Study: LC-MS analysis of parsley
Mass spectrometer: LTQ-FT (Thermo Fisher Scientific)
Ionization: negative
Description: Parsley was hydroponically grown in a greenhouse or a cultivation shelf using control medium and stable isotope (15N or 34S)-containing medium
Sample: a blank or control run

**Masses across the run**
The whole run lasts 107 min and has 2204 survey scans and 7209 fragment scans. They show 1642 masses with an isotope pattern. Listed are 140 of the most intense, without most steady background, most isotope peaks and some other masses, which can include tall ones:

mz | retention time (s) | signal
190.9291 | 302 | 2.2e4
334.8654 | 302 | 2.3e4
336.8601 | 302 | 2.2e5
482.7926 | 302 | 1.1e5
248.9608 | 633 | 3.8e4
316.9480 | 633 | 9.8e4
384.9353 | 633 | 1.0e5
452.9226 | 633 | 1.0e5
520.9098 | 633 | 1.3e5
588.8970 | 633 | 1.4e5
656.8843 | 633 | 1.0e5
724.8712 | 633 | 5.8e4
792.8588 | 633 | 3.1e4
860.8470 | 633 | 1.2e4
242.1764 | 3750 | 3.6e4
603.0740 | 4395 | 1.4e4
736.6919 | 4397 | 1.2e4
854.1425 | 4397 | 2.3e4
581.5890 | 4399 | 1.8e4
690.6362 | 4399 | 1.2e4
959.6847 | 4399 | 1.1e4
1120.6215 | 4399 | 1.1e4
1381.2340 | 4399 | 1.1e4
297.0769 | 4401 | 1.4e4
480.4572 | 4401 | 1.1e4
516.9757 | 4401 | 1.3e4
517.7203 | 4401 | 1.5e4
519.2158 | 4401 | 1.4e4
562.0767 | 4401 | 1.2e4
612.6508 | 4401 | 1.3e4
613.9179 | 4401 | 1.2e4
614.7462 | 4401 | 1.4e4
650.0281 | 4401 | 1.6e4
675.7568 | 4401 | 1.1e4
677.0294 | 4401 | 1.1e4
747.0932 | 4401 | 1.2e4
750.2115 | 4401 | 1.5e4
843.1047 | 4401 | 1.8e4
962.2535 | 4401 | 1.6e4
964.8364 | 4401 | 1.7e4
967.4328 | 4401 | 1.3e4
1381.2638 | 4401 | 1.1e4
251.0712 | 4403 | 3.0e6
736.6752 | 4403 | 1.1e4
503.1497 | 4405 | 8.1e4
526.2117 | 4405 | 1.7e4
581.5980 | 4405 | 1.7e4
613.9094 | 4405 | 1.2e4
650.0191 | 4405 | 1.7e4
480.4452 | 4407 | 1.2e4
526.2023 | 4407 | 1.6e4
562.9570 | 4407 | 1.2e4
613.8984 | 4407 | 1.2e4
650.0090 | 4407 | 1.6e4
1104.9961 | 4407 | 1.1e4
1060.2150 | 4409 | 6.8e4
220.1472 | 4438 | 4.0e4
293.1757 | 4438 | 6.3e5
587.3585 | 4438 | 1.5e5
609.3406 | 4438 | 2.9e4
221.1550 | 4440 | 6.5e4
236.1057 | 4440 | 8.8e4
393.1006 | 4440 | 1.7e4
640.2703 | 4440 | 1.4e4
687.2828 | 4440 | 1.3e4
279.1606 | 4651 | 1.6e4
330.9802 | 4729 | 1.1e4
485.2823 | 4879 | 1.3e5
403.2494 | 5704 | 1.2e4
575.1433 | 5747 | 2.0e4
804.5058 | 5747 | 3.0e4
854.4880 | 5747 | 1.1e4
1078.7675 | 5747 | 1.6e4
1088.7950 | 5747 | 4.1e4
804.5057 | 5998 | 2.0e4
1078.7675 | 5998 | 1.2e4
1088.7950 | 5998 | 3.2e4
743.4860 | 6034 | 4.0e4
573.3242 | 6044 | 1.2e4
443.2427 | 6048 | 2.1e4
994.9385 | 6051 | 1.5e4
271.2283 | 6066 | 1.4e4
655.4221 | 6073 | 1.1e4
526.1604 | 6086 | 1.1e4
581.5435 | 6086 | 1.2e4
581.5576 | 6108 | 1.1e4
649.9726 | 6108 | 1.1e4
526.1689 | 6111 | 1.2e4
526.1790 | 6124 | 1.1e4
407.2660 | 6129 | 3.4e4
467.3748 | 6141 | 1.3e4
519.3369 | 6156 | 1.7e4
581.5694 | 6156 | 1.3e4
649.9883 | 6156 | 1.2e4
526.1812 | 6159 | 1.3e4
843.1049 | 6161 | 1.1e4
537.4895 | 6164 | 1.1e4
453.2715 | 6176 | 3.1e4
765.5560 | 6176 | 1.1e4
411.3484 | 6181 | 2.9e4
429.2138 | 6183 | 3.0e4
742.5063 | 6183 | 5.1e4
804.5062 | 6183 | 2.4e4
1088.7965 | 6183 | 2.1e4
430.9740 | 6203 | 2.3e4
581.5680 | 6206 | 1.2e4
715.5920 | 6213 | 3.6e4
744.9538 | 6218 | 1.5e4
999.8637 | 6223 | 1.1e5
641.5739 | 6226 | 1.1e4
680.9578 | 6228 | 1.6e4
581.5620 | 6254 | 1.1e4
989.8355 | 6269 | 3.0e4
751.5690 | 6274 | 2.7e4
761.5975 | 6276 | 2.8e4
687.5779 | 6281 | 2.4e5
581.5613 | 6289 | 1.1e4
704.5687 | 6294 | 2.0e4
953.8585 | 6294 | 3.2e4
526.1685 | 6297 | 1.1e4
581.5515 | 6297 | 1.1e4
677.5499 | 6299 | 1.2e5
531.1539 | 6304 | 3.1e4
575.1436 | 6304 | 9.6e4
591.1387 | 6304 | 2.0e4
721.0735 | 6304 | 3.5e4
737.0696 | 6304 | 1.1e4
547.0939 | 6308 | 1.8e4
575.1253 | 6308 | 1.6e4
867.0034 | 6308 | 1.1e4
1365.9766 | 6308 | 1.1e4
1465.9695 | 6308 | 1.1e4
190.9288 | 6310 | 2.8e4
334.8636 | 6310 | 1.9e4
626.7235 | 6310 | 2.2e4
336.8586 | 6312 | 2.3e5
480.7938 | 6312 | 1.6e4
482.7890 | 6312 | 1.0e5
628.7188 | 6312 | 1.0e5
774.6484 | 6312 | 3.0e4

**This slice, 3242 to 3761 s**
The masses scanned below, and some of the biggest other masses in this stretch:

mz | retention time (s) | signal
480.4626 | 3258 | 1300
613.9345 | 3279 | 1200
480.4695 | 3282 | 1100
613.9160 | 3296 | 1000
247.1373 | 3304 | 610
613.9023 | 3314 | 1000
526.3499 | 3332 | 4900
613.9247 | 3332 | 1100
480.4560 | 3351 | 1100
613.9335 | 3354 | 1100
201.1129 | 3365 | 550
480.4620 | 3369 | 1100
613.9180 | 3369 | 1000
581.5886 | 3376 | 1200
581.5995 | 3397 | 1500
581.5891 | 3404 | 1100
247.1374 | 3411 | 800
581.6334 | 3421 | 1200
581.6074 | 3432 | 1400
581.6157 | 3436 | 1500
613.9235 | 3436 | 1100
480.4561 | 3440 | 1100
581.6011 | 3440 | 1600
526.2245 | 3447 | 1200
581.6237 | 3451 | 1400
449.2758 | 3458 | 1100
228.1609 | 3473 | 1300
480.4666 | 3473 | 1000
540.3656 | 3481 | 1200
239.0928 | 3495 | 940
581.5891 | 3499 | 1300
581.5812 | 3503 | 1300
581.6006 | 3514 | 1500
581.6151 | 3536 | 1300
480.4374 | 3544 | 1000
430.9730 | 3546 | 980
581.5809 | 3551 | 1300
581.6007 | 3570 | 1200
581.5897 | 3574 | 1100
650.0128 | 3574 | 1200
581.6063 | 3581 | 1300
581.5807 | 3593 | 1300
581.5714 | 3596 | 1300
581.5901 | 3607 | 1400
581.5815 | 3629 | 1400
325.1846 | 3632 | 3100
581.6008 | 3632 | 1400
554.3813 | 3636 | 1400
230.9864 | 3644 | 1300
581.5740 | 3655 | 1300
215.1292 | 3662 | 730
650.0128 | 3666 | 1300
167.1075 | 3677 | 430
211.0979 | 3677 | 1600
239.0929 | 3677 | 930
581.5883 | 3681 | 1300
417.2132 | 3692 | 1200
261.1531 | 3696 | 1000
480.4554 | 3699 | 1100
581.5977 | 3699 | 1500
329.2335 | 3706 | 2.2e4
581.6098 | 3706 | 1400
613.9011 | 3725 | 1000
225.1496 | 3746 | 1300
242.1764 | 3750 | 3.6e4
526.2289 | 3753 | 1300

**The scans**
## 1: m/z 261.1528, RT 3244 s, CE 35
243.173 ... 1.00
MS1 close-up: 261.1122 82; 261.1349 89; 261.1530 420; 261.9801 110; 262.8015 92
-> The ion is C13H25O3S-. This scan alone may not settle the call. Some main peaks are unassigned, so the spectrum may be mixed.

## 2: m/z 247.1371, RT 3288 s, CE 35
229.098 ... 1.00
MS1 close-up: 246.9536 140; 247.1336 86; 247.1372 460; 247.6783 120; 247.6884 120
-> The ion is C12H23O3S-. This scan alone may not settle the call. Some main peaks are unassigned, so the spectrum may be mixed. The spectrum may be mixed.

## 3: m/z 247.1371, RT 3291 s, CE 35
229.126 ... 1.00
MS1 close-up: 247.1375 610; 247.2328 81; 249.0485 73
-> The ion is C12H23O3S-.
Annotated peaks: m/z 229.126 C12H21O2S- (H2O lost)

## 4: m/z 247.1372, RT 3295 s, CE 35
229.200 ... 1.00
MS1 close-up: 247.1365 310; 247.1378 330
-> The ion is C12H23O3S-. This scan alone may not settle the call. Some main peaks are unassigned, so the spectrum may be mixed.

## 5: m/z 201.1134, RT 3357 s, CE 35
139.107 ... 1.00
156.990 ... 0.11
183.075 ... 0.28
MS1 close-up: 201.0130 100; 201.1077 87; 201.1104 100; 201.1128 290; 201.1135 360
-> C10H17O4-; most likely C10H18O4 as [M-H]-. No structure assigned. Some main peaks are unassigned, so the spectrum may be mixed. The spectrum may be mixed.

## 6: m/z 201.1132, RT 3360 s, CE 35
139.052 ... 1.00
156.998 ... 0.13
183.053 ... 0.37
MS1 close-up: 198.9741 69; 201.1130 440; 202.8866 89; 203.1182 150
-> The ion is C10H17O4-. Some main peaks are unassigned, so the spectrum may be mixed.

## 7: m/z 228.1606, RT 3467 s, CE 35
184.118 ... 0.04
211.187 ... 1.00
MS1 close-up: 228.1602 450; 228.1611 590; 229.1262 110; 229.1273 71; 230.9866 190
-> Tentative composition C12H22NO3-. Some main peaks are unassigned, so the spectrum may be mixed.

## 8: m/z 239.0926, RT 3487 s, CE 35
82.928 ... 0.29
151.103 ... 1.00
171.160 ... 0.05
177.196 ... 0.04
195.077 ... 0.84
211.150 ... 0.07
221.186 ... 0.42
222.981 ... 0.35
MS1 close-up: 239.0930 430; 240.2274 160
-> Tentative composition C12H15O5-. Some main peaks are unassigned, so the spectrum may be mixed.

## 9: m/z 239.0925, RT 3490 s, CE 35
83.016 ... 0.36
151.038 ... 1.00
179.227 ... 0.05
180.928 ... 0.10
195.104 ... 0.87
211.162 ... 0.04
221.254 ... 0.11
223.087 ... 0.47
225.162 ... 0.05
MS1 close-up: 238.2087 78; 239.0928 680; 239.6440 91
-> C12H15O5-; most likely C12H16O5 as [M-H]-. No structure assigned. Some main peaks are unassigned, so the spectrum may be mixed.

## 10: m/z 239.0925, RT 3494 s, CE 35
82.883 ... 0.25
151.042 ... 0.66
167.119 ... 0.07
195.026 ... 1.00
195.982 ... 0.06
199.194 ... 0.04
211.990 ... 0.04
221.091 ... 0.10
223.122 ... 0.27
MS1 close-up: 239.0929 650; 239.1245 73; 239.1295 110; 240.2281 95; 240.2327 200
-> Tentative composition C12H15O5-. This scan alone may not settle the call. Some main peaks are unassigned, so the spectrum may be mixed.

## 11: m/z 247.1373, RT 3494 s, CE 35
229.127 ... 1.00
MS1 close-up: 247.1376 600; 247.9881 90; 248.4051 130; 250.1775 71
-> Tentative composition C12H23O3S-.
Annotated peaks: m/z 229.127 C12H21O2S- (H2O lost)

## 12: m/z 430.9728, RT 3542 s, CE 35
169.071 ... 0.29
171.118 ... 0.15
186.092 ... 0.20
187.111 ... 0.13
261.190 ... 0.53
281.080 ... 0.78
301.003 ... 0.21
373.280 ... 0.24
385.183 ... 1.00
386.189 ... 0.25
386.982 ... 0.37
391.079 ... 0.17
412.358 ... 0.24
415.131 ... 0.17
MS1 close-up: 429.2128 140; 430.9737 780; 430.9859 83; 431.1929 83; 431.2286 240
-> Precursor loses CO2 to 386.982. Formula: undetermined. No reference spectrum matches.

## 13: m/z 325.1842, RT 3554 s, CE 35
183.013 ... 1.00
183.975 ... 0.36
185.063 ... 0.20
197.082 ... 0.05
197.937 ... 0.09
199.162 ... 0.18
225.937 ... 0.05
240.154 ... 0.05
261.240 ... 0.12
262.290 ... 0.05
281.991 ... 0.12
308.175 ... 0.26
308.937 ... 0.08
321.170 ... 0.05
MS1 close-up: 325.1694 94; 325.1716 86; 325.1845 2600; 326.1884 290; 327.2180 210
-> Tentative composition C18H29O3S-.
Annotated peaks: m/z 183.013 C8H7O3S- | m/z 185.063 C9H13O2S-
Candidates for C18H30O3S [M-H]-, with the chance of each: 10% Dodecylbenzenesulfonic acid, CCCCCCCCCCCCc1ccc(S(=O)(=O)O)cc1 | 8% 2-dodecylbenzenesulfonic acid, CCCCCCCCCCCCc1ccccc1S(=O)(=O)O | 6% 4-dodecan-3-ylbenzenesulfonic acid, CCCCCCCCCC(CC)c1ccc(S(=O)(=O)O)cc1 | 76% not listed

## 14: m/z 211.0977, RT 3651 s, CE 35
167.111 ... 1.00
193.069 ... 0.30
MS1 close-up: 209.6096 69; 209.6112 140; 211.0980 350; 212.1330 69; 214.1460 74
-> C11H15O4-; most likely C11H16O4 as [M-H]-. No structure assigned.

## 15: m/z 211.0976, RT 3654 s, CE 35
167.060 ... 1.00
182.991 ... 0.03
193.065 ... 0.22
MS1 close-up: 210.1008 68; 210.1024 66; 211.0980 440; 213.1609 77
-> Tentative composition C11H15O4-. Some main peaks are unassigned, so the spectrum may be mixed.

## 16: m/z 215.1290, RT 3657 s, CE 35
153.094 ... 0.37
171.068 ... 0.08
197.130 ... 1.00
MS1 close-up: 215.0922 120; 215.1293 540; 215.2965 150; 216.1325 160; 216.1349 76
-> Tentative composition C11H19O4-. Some main peaks are unassigned, so the spectrum may be mixed.

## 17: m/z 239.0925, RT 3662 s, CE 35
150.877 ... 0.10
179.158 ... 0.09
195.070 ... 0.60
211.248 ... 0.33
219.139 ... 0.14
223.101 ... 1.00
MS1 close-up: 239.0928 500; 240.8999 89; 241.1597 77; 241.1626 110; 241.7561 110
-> Tentative composition C12H15O5-. Some main peaks are unassigned, so the spectrum may be mixed.

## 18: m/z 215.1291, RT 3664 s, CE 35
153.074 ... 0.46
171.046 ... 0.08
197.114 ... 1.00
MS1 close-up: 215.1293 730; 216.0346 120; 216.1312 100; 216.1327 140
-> C11H19O4-; most likely C11H20O4 as [M-H]-. No structure assigned. Some main peaks are unassigned, so the spectrum may be mixed.

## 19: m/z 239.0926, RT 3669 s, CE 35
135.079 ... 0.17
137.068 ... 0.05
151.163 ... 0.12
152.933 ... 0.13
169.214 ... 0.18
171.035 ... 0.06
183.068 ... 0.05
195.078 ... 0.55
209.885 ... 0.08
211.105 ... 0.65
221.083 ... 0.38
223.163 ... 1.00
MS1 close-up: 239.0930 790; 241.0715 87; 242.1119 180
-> Tentative composition C12H15O5-. Some main peaks are unassigned, so the spectrum may be mixed.

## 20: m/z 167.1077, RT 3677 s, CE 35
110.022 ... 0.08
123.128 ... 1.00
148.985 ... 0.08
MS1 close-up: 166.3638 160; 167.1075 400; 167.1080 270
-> Tentative composition C10H15O2-. Some main peaks are unassigned, so the spectrum may be mixed. The spectrum may be mixed.

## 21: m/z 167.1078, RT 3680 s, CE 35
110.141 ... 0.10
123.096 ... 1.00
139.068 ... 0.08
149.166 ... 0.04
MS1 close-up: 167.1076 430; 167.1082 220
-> Tentative composition C10H15O2-. Some main peaks are unassigned, so the spectrum may be mixed.

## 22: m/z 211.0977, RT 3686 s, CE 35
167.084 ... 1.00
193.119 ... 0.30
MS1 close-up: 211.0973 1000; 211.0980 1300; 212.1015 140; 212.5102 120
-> Tentative composition C11H15O4-. This scan alone may not settle the call. Some main peaks are unassigned, so the spectrum may be mixed.

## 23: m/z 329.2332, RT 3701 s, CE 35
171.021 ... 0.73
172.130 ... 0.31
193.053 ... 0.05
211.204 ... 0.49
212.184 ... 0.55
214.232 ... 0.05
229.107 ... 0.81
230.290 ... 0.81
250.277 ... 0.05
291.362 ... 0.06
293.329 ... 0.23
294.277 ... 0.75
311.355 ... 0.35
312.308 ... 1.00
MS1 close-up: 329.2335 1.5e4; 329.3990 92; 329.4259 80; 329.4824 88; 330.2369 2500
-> Tentative composition C18H33O5-. Some main peaks are unassigned, so the spectrum may be mixed.

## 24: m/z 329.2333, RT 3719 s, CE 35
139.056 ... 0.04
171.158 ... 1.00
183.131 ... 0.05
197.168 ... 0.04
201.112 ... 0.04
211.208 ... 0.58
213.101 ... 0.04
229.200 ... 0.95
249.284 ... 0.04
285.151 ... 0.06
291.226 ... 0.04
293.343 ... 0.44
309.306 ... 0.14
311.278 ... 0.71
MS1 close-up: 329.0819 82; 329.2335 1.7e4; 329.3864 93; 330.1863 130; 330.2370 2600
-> Tentative composition C18H33O5-. Some main peaks are unassigned, so the spectrum may be mixed.

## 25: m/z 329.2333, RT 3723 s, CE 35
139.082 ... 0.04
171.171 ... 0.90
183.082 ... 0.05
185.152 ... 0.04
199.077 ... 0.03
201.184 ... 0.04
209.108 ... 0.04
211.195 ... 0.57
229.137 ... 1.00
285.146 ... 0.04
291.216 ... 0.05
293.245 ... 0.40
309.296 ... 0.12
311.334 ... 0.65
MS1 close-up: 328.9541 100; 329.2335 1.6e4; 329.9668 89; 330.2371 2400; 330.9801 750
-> Tentative composition C18H33O5-. This scan alone may not settle the call. Some main peaks are unassigned, so the spectrum may be mixed.

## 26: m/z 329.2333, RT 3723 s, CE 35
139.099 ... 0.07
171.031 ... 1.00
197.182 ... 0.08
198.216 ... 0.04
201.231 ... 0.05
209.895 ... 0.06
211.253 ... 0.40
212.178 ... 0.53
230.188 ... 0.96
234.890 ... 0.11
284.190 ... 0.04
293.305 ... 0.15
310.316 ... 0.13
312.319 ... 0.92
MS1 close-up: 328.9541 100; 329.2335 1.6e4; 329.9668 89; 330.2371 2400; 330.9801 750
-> Tentative composition C18H33O5-. This scan alone may not settle the call.

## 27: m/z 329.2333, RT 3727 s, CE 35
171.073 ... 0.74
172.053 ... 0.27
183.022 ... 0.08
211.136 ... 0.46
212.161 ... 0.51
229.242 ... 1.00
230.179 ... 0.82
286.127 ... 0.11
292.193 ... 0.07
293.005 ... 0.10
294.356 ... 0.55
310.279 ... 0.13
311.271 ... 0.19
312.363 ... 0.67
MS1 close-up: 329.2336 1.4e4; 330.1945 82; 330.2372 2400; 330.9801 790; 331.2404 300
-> Tentative composition C18H33O5-. This scan alone may not settle the call. Some main peaks are unassigned, so the spectrum may be mixed.

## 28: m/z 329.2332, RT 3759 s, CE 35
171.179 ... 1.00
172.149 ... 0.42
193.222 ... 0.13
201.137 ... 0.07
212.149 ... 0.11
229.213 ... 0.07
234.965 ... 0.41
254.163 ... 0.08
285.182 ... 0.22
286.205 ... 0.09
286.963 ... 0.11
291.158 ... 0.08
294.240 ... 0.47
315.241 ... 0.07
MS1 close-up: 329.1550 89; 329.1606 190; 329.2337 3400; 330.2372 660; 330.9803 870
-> Tentative composition C18H33O5-. Some main peaks are unassigned, so the spectrum may be mixed.

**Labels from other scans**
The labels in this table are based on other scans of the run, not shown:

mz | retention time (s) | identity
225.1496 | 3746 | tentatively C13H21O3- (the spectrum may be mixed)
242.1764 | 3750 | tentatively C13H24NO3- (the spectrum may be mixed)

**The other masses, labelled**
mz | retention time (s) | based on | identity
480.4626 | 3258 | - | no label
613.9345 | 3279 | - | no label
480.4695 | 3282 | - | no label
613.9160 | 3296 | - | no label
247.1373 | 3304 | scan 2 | probably C12H23O3S- (the spectrum may be mixed)
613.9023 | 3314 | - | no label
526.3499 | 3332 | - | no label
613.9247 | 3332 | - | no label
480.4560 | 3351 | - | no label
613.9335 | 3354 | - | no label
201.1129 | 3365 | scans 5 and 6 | probably C10H18O4 [M-H]- (the spectrum may be mixed)
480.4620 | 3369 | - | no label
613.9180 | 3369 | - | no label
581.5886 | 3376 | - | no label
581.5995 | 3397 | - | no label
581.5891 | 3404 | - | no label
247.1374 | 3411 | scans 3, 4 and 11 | C12H23O3S-
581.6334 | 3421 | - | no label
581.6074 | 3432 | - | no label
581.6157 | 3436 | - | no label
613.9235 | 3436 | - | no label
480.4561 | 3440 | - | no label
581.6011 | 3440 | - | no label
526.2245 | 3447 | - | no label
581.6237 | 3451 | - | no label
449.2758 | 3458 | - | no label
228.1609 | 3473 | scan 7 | tentatively C12H22NO3- (the spectrum may be mixed)
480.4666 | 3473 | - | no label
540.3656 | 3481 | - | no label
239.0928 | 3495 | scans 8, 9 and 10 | probably C12H16O5 [M-H]- (the spectrum may be mixed)
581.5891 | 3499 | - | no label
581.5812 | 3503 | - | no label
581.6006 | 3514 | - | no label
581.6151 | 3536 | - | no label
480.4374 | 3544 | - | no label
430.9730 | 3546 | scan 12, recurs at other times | no label (perhaps background, or a peak's tail)
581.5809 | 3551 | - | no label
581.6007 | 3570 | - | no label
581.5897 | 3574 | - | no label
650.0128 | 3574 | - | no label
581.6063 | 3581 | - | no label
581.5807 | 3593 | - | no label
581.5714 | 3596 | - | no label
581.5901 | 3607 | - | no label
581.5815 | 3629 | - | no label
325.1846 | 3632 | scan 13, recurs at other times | tentatively C18H29O3S- (perhaps background, or a peak's tail)
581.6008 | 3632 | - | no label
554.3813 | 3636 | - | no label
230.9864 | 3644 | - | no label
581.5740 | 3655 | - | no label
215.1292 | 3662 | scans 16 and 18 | probably C11H20O4 [M-H]- (the spectrum may be mixed)
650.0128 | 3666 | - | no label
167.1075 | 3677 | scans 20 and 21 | tentatively C10H15O2- (the spectrum may be mixed)
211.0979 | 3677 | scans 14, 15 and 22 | probably C11H16O4 [M-H]-
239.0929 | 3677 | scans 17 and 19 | tentatively C12H15O5- (the spectrum may be mixed)
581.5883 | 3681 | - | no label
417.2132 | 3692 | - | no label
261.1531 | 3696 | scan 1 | probably C13H25O3S- (the spectrum may be mixed)
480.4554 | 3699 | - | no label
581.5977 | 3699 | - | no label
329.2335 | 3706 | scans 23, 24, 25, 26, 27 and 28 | tentatively C18H33O5- (the spectrum may be mixed)
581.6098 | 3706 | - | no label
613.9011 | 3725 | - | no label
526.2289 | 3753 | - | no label